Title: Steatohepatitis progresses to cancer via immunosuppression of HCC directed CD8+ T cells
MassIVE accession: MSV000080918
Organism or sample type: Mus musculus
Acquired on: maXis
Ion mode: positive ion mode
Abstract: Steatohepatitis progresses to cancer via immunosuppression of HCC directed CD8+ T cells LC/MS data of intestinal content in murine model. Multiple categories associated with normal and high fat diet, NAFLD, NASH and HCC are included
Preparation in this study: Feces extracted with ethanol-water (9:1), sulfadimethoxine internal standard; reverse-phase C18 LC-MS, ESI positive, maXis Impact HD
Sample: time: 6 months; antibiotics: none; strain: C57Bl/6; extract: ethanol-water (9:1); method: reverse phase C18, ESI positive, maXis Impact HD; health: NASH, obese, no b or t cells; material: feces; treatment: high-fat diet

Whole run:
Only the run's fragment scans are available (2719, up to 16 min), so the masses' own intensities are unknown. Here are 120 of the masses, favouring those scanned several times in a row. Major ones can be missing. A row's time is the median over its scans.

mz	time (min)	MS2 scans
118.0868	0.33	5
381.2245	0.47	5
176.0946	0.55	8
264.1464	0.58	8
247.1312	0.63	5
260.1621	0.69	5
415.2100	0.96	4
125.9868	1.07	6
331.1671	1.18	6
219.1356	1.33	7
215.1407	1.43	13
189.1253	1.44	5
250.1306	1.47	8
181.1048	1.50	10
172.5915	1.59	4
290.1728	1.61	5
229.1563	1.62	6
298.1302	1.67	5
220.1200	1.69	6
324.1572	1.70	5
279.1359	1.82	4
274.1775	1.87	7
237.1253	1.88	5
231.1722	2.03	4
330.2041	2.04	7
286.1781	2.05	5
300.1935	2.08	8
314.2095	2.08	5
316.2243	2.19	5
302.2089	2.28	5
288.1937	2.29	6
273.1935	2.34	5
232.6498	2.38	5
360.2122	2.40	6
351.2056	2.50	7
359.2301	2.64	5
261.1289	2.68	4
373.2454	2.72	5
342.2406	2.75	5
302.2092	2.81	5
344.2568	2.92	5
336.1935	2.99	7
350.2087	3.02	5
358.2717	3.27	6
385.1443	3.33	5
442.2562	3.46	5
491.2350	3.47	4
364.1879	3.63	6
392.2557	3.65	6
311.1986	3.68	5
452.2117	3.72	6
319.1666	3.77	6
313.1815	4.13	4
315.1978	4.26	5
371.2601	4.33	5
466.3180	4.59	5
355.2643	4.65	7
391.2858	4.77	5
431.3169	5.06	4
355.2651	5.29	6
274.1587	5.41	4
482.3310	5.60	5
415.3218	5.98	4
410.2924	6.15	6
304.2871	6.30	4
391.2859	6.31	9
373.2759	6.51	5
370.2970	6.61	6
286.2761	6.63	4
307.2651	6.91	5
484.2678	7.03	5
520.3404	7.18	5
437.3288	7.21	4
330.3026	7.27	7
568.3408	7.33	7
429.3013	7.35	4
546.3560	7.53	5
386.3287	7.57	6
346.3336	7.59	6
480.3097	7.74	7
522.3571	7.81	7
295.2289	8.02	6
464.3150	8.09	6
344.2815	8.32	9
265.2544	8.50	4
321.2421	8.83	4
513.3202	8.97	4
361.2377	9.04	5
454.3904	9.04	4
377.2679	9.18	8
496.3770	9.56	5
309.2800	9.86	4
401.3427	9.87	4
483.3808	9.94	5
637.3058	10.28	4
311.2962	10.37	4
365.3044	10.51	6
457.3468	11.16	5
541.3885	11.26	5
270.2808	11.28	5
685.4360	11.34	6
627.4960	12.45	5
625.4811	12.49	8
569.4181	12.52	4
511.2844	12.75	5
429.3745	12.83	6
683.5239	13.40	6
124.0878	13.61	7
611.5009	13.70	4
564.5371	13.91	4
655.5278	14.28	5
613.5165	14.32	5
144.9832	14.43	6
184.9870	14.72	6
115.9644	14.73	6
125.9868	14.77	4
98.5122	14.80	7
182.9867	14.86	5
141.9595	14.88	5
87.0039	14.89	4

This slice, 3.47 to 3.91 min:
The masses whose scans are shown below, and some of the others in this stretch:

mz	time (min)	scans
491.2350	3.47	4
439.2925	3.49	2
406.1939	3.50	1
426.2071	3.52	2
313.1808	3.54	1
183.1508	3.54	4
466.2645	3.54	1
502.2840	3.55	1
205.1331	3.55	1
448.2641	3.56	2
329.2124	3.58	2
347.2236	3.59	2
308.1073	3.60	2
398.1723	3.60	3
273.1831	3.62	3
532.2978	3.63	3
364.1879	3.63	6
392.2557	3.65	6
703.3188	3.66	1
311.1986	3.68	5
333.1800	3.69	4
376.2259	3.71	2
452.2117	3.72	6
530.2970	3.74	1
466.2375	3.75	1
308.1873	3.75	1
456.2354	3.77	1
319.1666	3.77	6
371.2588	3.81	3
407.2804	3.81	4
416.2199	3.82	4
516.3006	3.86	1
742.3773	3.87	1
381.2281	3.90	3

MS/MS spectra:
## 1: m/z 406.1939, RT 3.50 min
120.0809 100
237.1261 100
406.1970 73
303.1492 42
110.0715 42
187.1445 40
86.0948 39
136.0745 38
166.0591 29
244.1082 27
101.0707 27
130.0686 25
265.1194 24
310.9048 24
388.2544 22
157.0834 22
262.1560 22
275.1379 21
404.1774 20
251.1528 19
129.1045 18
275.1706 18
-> By mass alone: 129.1045 C6H13N2O+, 101.0707 C4H9N2O+.

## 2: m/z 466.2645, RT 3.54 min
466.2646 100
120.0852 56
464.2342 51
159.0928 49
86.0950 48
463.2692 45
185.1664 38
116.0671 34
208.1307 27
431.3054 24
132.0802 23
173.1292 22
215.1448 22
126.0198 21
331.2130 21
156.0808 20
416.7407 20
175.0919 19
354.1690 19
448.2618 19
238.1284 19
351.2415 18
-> Tentative composition C25H40NO5S+. This ion alone may not settle the call. (p = 0.58).
Assigned peaks: m/z 86.0950 C5H12N+ | m/z 120.0852 C5H14NS+ | m/z 126.0198 C5H4NO3+ | m/z 132.0802 C9H10N+ | m/z 156.0808 C11H10N+ | m/z 215.1448 C15H19O+ | m/z 238.1284 C13H20NOS+ | m/z 331.2130 C21H31OS+ | m/z 466.2646 C25H40NO5S+ precursor

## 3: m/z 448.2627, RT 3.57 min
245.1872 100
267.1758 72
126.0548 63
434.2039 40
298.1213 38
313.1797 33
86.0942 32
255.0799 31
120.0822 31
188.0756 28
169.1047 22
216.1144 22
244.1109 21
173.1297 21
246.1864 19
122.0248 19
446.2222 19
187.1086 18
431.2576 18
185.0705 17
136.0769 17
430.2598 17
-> Ranked ion formulas (unconfirmed): C27H34N3O3+ 0.12.

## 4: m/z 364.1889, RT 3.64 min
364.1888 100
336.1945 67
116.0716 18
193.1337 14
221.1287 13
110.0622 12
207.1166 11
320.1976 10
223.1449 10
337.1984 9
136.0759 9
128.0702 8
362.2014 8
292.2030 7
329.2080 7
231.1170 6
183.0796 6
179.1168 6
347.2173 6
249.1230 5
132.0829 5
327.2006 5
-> Tentative composition C18H26N3O5+. A better scan would help confirm this. (p = 0.89).
Assigned peaks: m/z 110.0622 C6H8NO+ | m/z 116.0716 C5H10NO2+ | m/z 128.0702 C6H10NO2+ | m/z 132.0829 C9H10N+ | m/z 136.0759 C8H10NO+ | m/z 193.1337 C11H17N2O+ | m/z 207.1166 C16H15+ | m/z 221.1287 C12H17N2O2+ | m/z 223.1449 C12H19N2O2+ | m/z 249.1230 C13H17N2O3+ | m/z 292.2030 C16H26N3O2+ loss of C2O3 | m/z 320.1976 C17H26N3O3+ loss of CO2 | m/z 336.1945 C17H26N3O4+ loss of CO | m/z 364.1888 C18H26N3O5+ precursor

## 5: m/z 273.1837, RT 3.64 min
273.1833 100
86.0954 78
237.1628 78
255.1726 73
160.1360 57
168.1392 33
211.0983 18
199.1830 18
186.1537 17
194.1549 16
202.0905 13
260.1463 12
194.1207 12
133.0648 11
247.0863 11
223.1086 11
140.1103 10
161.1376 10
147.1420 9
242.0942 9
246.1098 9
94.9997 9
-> Tentative composition C13H25N2O4+. A better scan would help confirm this. (p = 0.60).
Assigned peaks: m/z 86.0954 C5H12N+ | m/z 133.0648 C9H9O+ | m/z 168.1392 C10H18NO+ | m/z 194.1207 C11H16NO2+ | m/z 194.1549 C12H20NO+ loss of CH5NO3 | m/z 199.1830 C11H23N2O+ loss of C2H2O3 | m/z 237.1628 C13H21N2O2+ loss of 2 H2O | m/z 255.1726 C13H23N2O3+ loss of H2O | m/z 273.1833 C13H25N2O4+ precursor

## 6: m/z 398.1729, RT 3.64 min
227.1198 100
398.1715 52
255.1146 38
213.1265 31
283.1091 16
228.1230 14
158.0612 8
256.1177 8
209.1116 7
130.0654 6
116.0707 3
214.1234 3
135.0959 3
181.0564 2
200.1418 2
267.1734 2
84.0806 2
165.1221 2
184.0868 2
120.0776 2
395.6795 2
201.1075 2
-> Likely formula C21H23N3O5 ([M+H]+, ion C21H24N3O5+). (p = 0.82).
Assigned peaks: m/z 130.0654 C9H8N+ | m/z 158.0612 C10H8NO+ | m/z 227.1198 C14H15N2O+ | m/z 255.1146 C15H15N2O2+ | m/z 283.1091 C16H15N2O3+ | m/z 398.1715 C21H24N3O5+ precursor
Structure candidates for C21H23N3O5 [M+H]+, most likely first: O=C(Cc1c[nH]c2ccccc12)C(=O)N1CCCC1C(=O)N1CCCC1C(=O)O (in silico) 0.21 | none of these 0.79

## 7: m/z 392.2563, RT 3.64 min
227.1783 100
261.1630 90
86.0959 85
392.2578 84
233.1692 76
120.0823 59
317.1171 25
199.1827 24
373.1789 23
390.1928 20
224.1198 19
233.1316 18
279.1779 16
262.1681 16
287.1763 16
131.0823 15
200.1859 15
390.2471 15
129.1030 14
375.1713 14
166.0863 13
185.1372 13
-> Tentative composition C21H34N3O4+. (p = 0.59).
Assigned peaks: m/z 86.0959 C5H12N+ | m/z 120.0823 C8H10N+ | m/z 129.1030 C6H13N2O+ | m/z 131.0823 C5H11N2O2+ | m/z 166.0863 C9H12NO2+ | m/z 199.1827 C11H23N2O+ | m/z 279.1779 C20H23O+ | m/z 287.1763 C17H23N2O2+ | m/z 392.2578 C21H34N3O4+ precursor
Structure candidates for C21H33N3O4 [M+H]+, most likely first: Ile-Phe-Leu, CCC(C)C(N)C(=O)NC(Cc1ccccc1)C(=O)NC(CC(C)C)C(=O)O 0.05 | Leu-Phe-Leu, CC(C)CC(N)C(=O)NC(Cc1ccccc1)C(=O)NC(CC(C)C)C(=O)O 0.05 | Leu-Leu-Phe, CC(C)CC(N)C(=O)NC(CC(C)C)C(=O)NC(Cc1ccccc1)C(=O)O 0.04 | Leu-Phe-Ile, CCC(C)C(NC(=O)C(Cc1ccccc1)NC(=O)C(N)CC(C)C)C(=O)O 0.03 | none of these 0.83

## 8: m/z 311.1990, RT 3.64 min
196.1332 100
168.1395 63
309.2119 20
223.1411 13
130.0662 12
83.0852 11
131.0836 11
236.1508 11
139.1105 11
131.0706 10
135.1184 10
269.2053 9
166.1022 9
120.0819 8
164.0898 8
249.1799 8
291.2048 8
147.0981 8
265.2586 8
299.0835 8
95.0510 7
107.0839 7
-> Tentative composition C21H27O2+. Possibly formed in the source. Much of the strong signal is not assigned to this ion.

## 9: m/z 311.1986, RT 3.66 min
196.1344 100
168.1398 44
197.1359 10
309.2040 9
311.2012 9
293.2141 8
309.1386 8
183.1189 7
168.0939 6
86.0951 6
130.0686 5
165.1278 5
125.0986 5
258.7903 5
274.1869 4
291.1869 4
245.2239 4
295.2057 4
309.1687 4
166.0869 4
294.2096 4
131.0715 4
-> Tentative composition C16H27N2O4+. (p = 0.57). Class: Carboxylic acids and derivatives.
Assigned peaks: m/z 86.0951 C5H12N+ | m/z 125.0986 C8H13O+ | m/z 165.1278 C11H17O+ | m/z 168.1398 C10H18NO+ | m/z 183.1189 C14H15+ | m/z 196.1344 C11H18NO2+ | m/z 311.2012 C16H27N2O4+ precursor

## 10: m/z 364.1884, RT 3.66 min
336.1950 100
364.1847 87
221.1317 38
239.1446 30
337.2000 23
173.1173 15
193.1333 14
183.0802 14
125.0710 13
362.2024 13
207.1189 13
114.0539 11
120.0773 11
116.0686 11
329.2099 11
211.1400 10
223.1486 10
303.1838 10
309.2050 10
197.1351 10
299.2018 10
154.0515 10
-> Tentative composition C18H26N3O5+. A better scan would help confirm this. (p = 0.88).
Assigned peaks: m/z 114.0539 C5H8NO2+ | m/z 120.0773 C3H10N3O2+ | m/z 125.0710 C6H9N2O+ | m/z 154.0515 C7H8NO3+ | m/z 173.1173 C9H17O3+ | m/z 183.0802 C13H11O+ | m/z 193.1333 C11H17N2O+ | m/z 197.1351 C15H17+ | m/z 207.1189 C16H15+ | m/z 223.1486 C17H19+ | m/z 239.1446 C17H19O+ | m/z 336.1950 C17H26N3O4+ loss of CO | m/z 364.1847 C18H26N3O5+ precursor

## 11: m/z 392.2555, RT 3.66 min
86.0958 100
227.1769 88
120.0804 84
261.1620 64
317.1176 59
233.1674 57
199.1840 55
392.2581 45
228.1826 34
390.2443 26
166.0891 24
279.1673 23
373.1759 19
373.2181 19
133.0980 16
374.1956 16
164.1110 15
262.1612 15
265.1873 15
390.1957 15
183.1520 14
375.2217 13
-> Likely formula C21H33N3O4 ([M+H]+, ion C21H34N3O4+). A better scan would help confirm this. (p = 0.77).
Assigned peaks: m/z 86.0958 C5H12N+ | m/z 120.0804 C8H10N+ | m/z 133.0980 C5H13N2O2+ | m/z 183.1520 C10H19N2O+ | m/z 227.1769 C12H23N2O2+ | m/z 233.1674 C14H21N2O+ | m/z 262.1612 C19H20N+ | m/z 392.2581 C21H34N3O4+ precursor
Structure candidates for C21H33N3O4 [M+H]+, most likely first: Phe-Leu-Leu, CC(C)CC(NC(=O)C(CC(C)C)NC(=O)C(N)Cc1ccccc1)C(=O)O 0.18 | Phe-Ile-Leu, CCC(C)C(NC(=O)C(N)Cc1ccccc1)C(=O)NC(CC(C)C)C(=O)O 0.13 | Leu-Phe-Leu, CC(C)CC(N)C(=O)NC(Cc1ccccc1)C(=O)NC(CC(C)C)C(=O)O 0.05 | Phe-Leu-Ile, CCC(C)C(NC(=O)C(CC(C)C)NC(=O)C(N)Cc1ccccc1)C(=O)O 0.05 | Phe-Ile-Ile, CCC(C)C(NC(=O)C(NC(=O)C(N)Cc1ccccc1)C(C)CC)C(=O)O 0.05 | none of these 0.54

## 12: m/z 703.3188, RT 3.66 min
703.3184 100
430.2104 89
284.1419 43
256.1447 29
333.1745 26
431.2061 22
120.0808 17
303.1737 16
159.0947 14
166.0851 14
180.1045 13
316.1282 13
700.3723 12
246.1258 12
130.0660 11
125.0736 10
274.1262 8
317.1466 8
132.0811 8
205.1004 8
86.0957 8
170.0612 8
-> Ranked ion formulas (unconfirmed): C38H44FN4O8+ 0.84. The first would be C38H43FN4O8 as [M+H]+. If C38H44FN4O8+: fragments: 159.0947 C7H12FN2O+, 125.0736 C3H10FN2O2+, 86.0957 C5H12N+.

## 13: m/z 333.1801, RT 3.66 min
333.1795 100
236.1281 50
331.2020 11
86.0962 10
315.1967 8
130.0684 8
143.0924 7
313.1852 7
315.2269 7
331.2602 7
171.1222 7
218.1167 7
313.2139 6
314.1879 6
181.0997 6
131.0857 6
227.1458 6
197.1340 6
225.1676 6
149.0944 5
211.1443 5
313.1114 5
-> Tentative composition C16H26N2NaO4+. (p = 0.57).
Assigned peaks: m/z 86.0962 C5H12N+ | m/z 131.0857 C10H11+ | m/z 197.1340 C15H17+ | m/z 333.1795 C16H26N2NaO4+ precursor

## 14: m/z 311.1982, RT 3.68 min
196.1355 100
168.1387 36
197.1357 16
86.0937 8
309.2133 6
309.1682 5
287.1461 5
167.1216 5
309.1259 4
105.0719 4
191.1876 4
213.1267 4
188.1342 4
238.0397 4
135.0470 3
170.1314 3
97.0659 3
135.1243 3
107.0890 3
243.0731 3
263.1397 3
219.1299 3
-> Likely formula C16H26N2O4 ([M+H]+, ion C16H27N2O4+). (p = 0.76). Class: Carboxylic acids and derivatives.
Assigned peaks: m/z 105.0719 C8H9+ | m/z 168.1387 C10H18NO+ | m/z 196.1355 C11H18NO2+ | m/z 197.1357 C15H17+
Structure candidates for C16H26N2O4 [M+H]+, most likely first: CC(C)(C)CC(=O)N1CCCC1C(=O)N1CCC(C(=O)O)C1 0.13 | CCCCCC(=O)N1CCCC1C(=O)N1CCCC1C(=O)O (in silico) 0.06 | none of these 0.81

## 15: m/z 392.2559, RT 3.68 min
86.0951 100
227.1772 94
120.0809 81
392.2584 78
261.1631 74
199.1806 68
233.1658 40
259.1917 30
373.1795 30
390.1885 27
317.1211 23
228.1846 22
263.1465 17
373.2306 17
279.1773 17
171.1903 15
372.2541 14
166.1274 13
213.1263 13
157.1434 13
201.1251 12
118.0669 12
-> Tentative composition C21H34N3O4+. (p = 0.59).
Assigned peaks: m/z 86.0951 C5H12N+ | m/z 118.0669 C8H8N+ | m/z 120.0809 C8H10N+ | m/z 199.1806 C11H23N2O+ | m/z 201.1251 C9H17N2O3+ | m/z 227.1772 C12H23N2O2+ | m/z 233.1658 C14H21N2O+ | m/z 259.1917 C14H27O4+ | m/z 263.1465 C19H19O+ | m/z 279.1773 C20H23O+ | m/z 392.2584 C21H34N3O4+ precursor
Structure candidates for C21H33N3O4 [M+H]+, most likely first: Leu-Leu-Phe, CC(C)CC(N)C(=O)NC(CC(C)C)C(=O)NC(Cc1ccccc1)C(=O)O 0.10 | Leu-Phe-Leu, CC(C)CC(N)C(=O)NC(Cc1ccccc1)C(=O)NC(CC(C)C)C(=O)O 0.08 | Ile-Phe-Leu, CCC(C)C(N)C(=O)NC(Cc1ccccc1)C(=O)NC(CC(C)C)C(=O)O 0.05 | Leu-Phe-Ile, CCC(C)C(NC(=O)C(Cc1ccccc1)NC(=O)C(N)CC(C)C)C(=O)O 0.04 | Leu-Ile-Phe, CCC(C)C(NC(=O)C(N)CC(C)C)C(=O)NC(Cc1ccccc1)C(=O)O 0.04 | none of these 0.69

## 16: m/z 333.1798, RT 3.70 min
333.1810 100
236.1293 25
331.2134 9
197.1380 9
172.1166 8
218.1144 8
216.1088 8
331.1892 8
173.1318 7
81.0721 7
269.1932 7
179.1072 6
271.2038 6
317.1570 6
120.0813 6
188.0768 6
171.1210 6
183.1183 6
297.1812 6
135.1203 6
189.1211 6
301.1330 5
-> Comes out with scan 14, and together they fit one molecule, C16H26N2O4, as [M+H]+ there and [M+Na]+ here. The ion is then C16H26N2NaO4+.
Assigned peaks: m/z 81.0721 C6H9+ | m/z 120.0813 C8H10N+ | m/z 183.1183 C14H15+ | m/z 218.1144 C11H17NNaO2+ | m/z 333.1810 C16H26N2NaO4+ precursor

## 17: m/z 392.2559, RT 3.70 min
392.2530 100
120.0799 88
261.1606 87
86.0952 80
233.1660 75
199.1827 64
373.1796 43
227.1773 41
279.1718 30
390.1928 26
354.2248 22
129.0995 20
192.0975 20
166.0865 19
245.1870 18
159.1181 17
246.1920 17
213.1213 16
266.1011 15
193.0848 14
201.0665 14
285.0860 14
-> Tentative composition C21H34N3O4+. (p = 0.61).
Assigned peaks: m/z 86.0952 C5H12N+ | m/z 120.0799 C8H10N+ | m/z 159.1181 C12H15+ | m/z 166.0865 C9H12NO2+ | m/z 192.0975 C6H14N3O4+ | m/z 199.1827 C11H23N2O+ | m/z 201.0665 C11H9N2O2+ | m/z 227.1773 C12H23N2O2+ | m/z 233.1660 C14H21N2O+ | m/z 245.1870 C12H25N2O3+ | m/z 261.1606 C15H21N2O2+ | m/z 279.1718 C15H23N2O3+ | m/z 392.2530 C21H34N3O4+ precursor
Structure candidates for C21H33N3O4 [M+H]+, most likely first: Ile-Phe-Ile, CCC(C)C(N)C(=O)NC(Cc1ccccc1)C(=O)NC(C(=O)O)C(C)CC 0.08 | Ile-Phe-Leu, CCC(C)C(N)C(=O)NC(Cc1ccccc1)C(=O)NC(CC(C)C)C(=O)O 0.07 | Phe-Leu-Ile, CCC(C)C(NC(=O)C(CC(C)C)NC(=O)C(N)Cc1ccccc1)C(=O)O 0.05 | Leu-Phe-Ile, CCC(C)C(NC(=O)C(Cc1ccccc1)NC(=O)C(N)CC(C)C)C(=O)O 0.05 | Phe-Ile-Leu, CCC(C)C(NC(=O)C(N)Cc1ccccc1)C(=O)NC(CC(C)C)C(=O)O 0.03 | none of these 0.72

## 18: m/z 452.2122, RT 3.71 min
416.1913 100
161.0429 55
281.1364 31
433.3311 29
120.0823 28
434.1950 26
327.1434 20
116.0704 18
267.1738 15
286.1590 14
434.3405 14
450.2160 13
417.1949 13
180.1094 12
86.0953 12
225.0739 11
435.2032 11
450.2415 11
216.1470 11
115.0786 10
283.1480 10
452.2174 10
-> Mass differences fit 2 H2O to 416.1913. By mass alone: 116.0704 C5H10NO2+, 86.0953 C5H12N+.

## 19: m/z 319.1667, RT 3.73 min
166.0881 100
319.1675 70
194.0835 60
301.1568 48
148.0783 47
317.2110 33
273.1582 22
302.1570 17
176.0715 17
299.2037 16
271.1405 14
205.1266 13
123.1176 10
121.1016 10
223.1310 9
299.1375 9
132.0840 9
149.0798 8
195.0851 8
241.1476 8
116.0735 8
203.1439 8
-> Tentative composition C17H23N2O4+. (p = 0.60).
Assigned peaks: m/z 121.1016 C9H13+ | m/z 123.1176 C9H15+ | m/z 166.0881 C9H12NO2+ | m/z 176.0715 C10H10NO2+ | m/z 194.0835 C10H12NO3+ | m/z 203.1439 C14H19O+ | m/z 273.1582 C16H21N2O2+ loss of CH2O2 | m/z 301.1568 C17H21N2O3+ loss of H2O | m/z 319.1675 C17H23N2O4+ precursor
Structure candidates for C17H22N2O4 [M+H]+, most likely first: CCc1c(Cc2[nH]c(C(=O)O)c(C)c2CC)[nH]c(C(=O)O)c1C 0.19 | none of these 0.81

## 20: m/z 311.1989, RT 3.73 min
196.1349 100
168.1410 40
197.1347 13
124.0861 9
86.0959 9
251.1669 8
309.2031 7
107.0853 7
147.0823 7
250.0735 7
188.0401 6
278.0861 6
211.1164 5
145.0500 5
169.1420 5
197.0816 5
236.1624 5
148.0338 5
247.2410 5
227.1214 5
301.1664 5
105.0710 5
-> Likely formula C16H26N2O4 ([M+H]+, ion C16H27N2O4+). A better scan would help confirm this. (p = 0.73).
Assigned peaks: m/z 86.0959 C5H12N+ | m/z 105.0710 C8H9+ | m/z 107.0853 C8H11+ | m/z 145.0500 C6H9O4+ | m/z 147.0823 C10H11O+ | m/z 168.1410 C10H18NO+ | m/z 196.1349 C11H18NO2+ | m/z 197.0816 C10H13O4+ | m/z 197.1347 C15H17+ | m/z 227.1214 C14H15N2O+ | m/z 251.1669 C15H23O3+ loss of CH4N2O

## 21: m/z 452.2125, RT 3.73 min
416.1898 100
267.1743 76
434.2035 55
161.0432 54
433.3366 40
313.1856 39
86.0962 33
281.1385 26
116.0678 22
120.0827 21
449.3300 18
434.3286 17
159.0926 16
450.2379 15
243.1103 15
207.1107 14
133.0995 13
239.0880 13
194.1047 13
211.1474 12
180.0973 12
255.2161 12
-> Mass differences fit H2O to 434.2035, 2 H2O to 416.1898. By mass alone: 86.0962 C5H12N+. Ranked ion formulas (unconfirmed): C23H34NO6S+ 0.23.

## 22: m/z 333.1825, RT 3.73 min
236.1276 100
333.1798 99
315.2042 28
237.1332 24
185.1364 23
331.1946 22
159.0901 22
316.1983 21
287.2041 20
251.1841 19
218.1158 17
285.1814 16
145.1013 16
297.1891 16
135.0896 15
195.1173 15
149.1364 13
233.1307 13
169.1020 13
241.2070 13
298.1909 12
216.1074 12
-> Comes out with scan 14, and the two masses fit one molecule, C16H26N2O4, as [M+H]+ there and [M+Na]+ here. The ion is then C16H26N2NaO4+.
Assigned peaks: m/z 135.0896 C6H12N2Na+ | m/z 159.0901 C8H12N2Na+ | m/z 169.1020 C13H13+ | m/z 218.1158 C11H17NNaO2+ | m/z 233.1307 C13H17N2O2+ | m/z 333.1798 C16H26N2NaO4+ precursor

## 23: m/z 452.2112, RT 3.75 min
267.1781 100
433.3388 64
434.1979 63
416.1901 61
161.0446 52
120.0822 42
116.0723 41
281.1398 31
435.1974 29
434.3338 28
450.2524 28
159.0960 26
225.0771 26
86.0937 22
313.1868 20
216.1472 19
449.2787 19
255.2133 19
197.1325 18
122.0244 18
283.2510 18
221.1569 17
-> Mass differences fit H2O to 434.1979, 2 H2O to 416.1901. By mass alone: 116.0723 C5H10NO2+.

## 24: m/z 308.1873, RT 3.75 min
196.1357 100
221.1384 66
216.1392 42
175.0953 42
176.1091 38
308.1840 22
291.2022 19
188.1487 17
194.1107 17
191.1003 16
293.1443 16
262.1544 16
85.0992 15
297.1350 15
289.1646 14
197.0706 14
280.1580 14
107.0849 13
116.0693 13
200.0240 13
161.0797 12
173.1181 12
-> Tentative composition C17H26NO4+. A better scan would help confirm this.

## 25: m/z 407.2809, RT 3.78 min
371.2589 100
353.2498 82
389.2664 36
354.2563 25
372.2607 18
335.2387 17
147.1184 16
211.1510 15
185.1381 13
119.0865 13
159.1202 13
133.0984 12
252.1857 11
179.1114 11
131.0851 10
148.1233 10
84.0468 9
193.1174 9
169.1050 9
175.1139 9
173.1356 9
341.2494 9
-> Composition C24H39O5+; not identified further. (p = 1.00). Class: Steroids and steroid derivatives.
Assigned peaks: m/z 119.0865 C9H11+ | m/z 131.0851 C10H11+ | m/z 147.1184 C11H15+ | m/z 175.1139 C12H15O+ | m/z 211.1510 C16H19+ | m/z 335.2387 C24H31O+ | m/z 341.2494 C23H33O2+ | m/z 353.2498 C24H33O2+ loss of 3 H2O | m/z 371.2589 C24H35O3+ loss of 2 H2O | m/z 389.2664 C24H37O4+ loss of H2O

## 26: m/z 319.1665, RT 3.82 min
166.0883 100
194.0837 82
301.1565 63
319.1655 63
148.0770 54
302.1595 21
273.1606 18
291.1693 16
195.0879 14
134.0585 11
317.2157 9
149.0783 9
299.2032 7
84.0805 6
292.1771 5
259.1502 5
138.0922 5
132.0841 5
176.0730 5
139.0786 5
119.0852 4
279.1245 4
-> Composition C17H23N2O4+; not identified further. (p = 1.00).
Assigned peaks: m/z 84.0805 C5H10N+ | m/z 119.0852 C9H11+ | m/z 138.0922 C8H12NO+ | m/z 148.0770 C9H10NO+ | m/z 166.0883 C9H12NO2+ | m/z 176.0730 C10H10NO2+ | m/z 194.0837 C10H12NO3+ | m/z 273.1606 C16H21N2O2+ loss of CH2O2 | m/z 291.1693 C16H23N2O3+ loss of CO | m/z 301.1565 C17H21N2O3+ loss of H2O | m/z 319.1655 C17H23N2O4+ precursor

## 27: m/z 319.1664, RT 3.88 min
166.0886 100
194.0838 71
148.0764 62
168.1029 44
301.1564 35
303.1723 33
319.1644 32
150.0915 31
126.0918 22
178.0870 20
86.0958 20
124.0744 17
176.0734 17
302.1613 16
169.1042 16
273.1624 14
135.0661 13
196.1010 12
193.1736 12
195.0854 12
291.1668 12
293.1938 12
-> Composition C17H23N2O4+; not identified further. (p = 0.99).
Assigned peaks: m/z 86.0958 C5H12N+ | m/z 124.0744 C7H10NO+ | m/z 126.0918 C7H12NO+ | m/z 135.0661 C5H11O4+ | m/z 148.0764 C9H10NO+ | m/z 150.0915 C9H12NO+ | m/z 166.0886 C9H12NO2+ | m/z 168.1029 C9H14NO2+ | m/z 176.0734 C10H10NO2+ | m/z 178.0870 C10H12NO2+ | m/z 194.0838 C10H12NO3+ | m/z 273.1624 C16H21N2O2+ loss of CH2O2 | m/z 301.1564 C17H21N2O3+ loss of H2O | m/z 319.1644 C17H23N2O4+ precursor

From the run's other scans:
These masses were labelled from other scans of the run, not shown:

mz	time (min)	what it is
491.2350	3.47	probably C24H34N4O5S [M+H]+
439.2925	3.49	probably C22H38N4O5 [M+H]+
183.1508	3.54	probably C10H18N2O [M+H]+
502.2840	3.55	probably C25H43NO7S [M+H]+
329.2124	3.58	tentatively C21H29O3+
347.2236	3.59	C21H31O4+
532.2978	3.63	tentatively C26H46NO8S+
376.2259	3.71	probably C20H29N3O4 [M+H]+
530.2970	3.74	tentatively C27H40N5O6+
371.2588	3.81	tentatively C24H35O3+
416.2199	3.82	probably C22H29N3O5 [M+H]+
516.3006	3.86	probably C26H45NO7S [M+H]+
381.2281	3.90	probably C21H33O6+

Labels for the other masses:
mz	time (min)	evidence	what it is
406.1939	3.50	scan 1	not assigned
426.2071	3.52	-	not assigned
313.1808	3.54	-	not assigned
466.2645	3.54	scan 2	tentatively C25H40NO5S+
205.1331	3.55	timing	probably [M+Na]+ of the molecule that gives 183.1508 (C10H18N2O)
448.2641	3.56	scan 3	not assigned
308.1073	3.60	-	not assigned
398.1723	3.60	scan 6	probably C21H23N3O5 [M+H]+
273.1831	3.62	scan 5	tentatively C13H25N2O4+
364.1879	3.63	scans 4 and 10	tentatively C18H26N3O5+
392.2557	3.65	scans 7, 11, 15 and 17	probably C21H33N3O4 [M+H]+
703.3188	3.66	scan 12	not assigned
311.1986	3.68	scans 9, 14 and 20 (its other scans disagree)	probably C16H26N2O4 [M+H]+
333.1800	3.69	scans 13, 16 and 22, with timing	probably [M+Na]+ of the molecule that gives 311.1986 (C16H26N2O4)
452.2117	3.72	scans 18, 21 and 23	not assigned
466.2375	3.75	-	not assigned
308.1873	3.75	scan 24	tentatively C17H26NO4+
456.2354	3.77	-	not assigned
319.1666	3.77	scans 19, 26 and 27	tentatively C17H23N2O4+
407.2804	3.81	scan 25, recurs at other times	C24H39O5+ (perhaps background, or a peak's tail)
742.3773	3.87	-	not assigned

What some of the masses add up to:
- At 3.54 min, 2 masses probably come from one molecule, C10H18N2O: 183.1508 [M+H]+ and 205.1331 [M+Na]+.
- At 3.68 min, 2 masses probably come from one molecule, C16H26N2O4: 311.1986 [M+H]+ and 333.1800 [M+Na]+.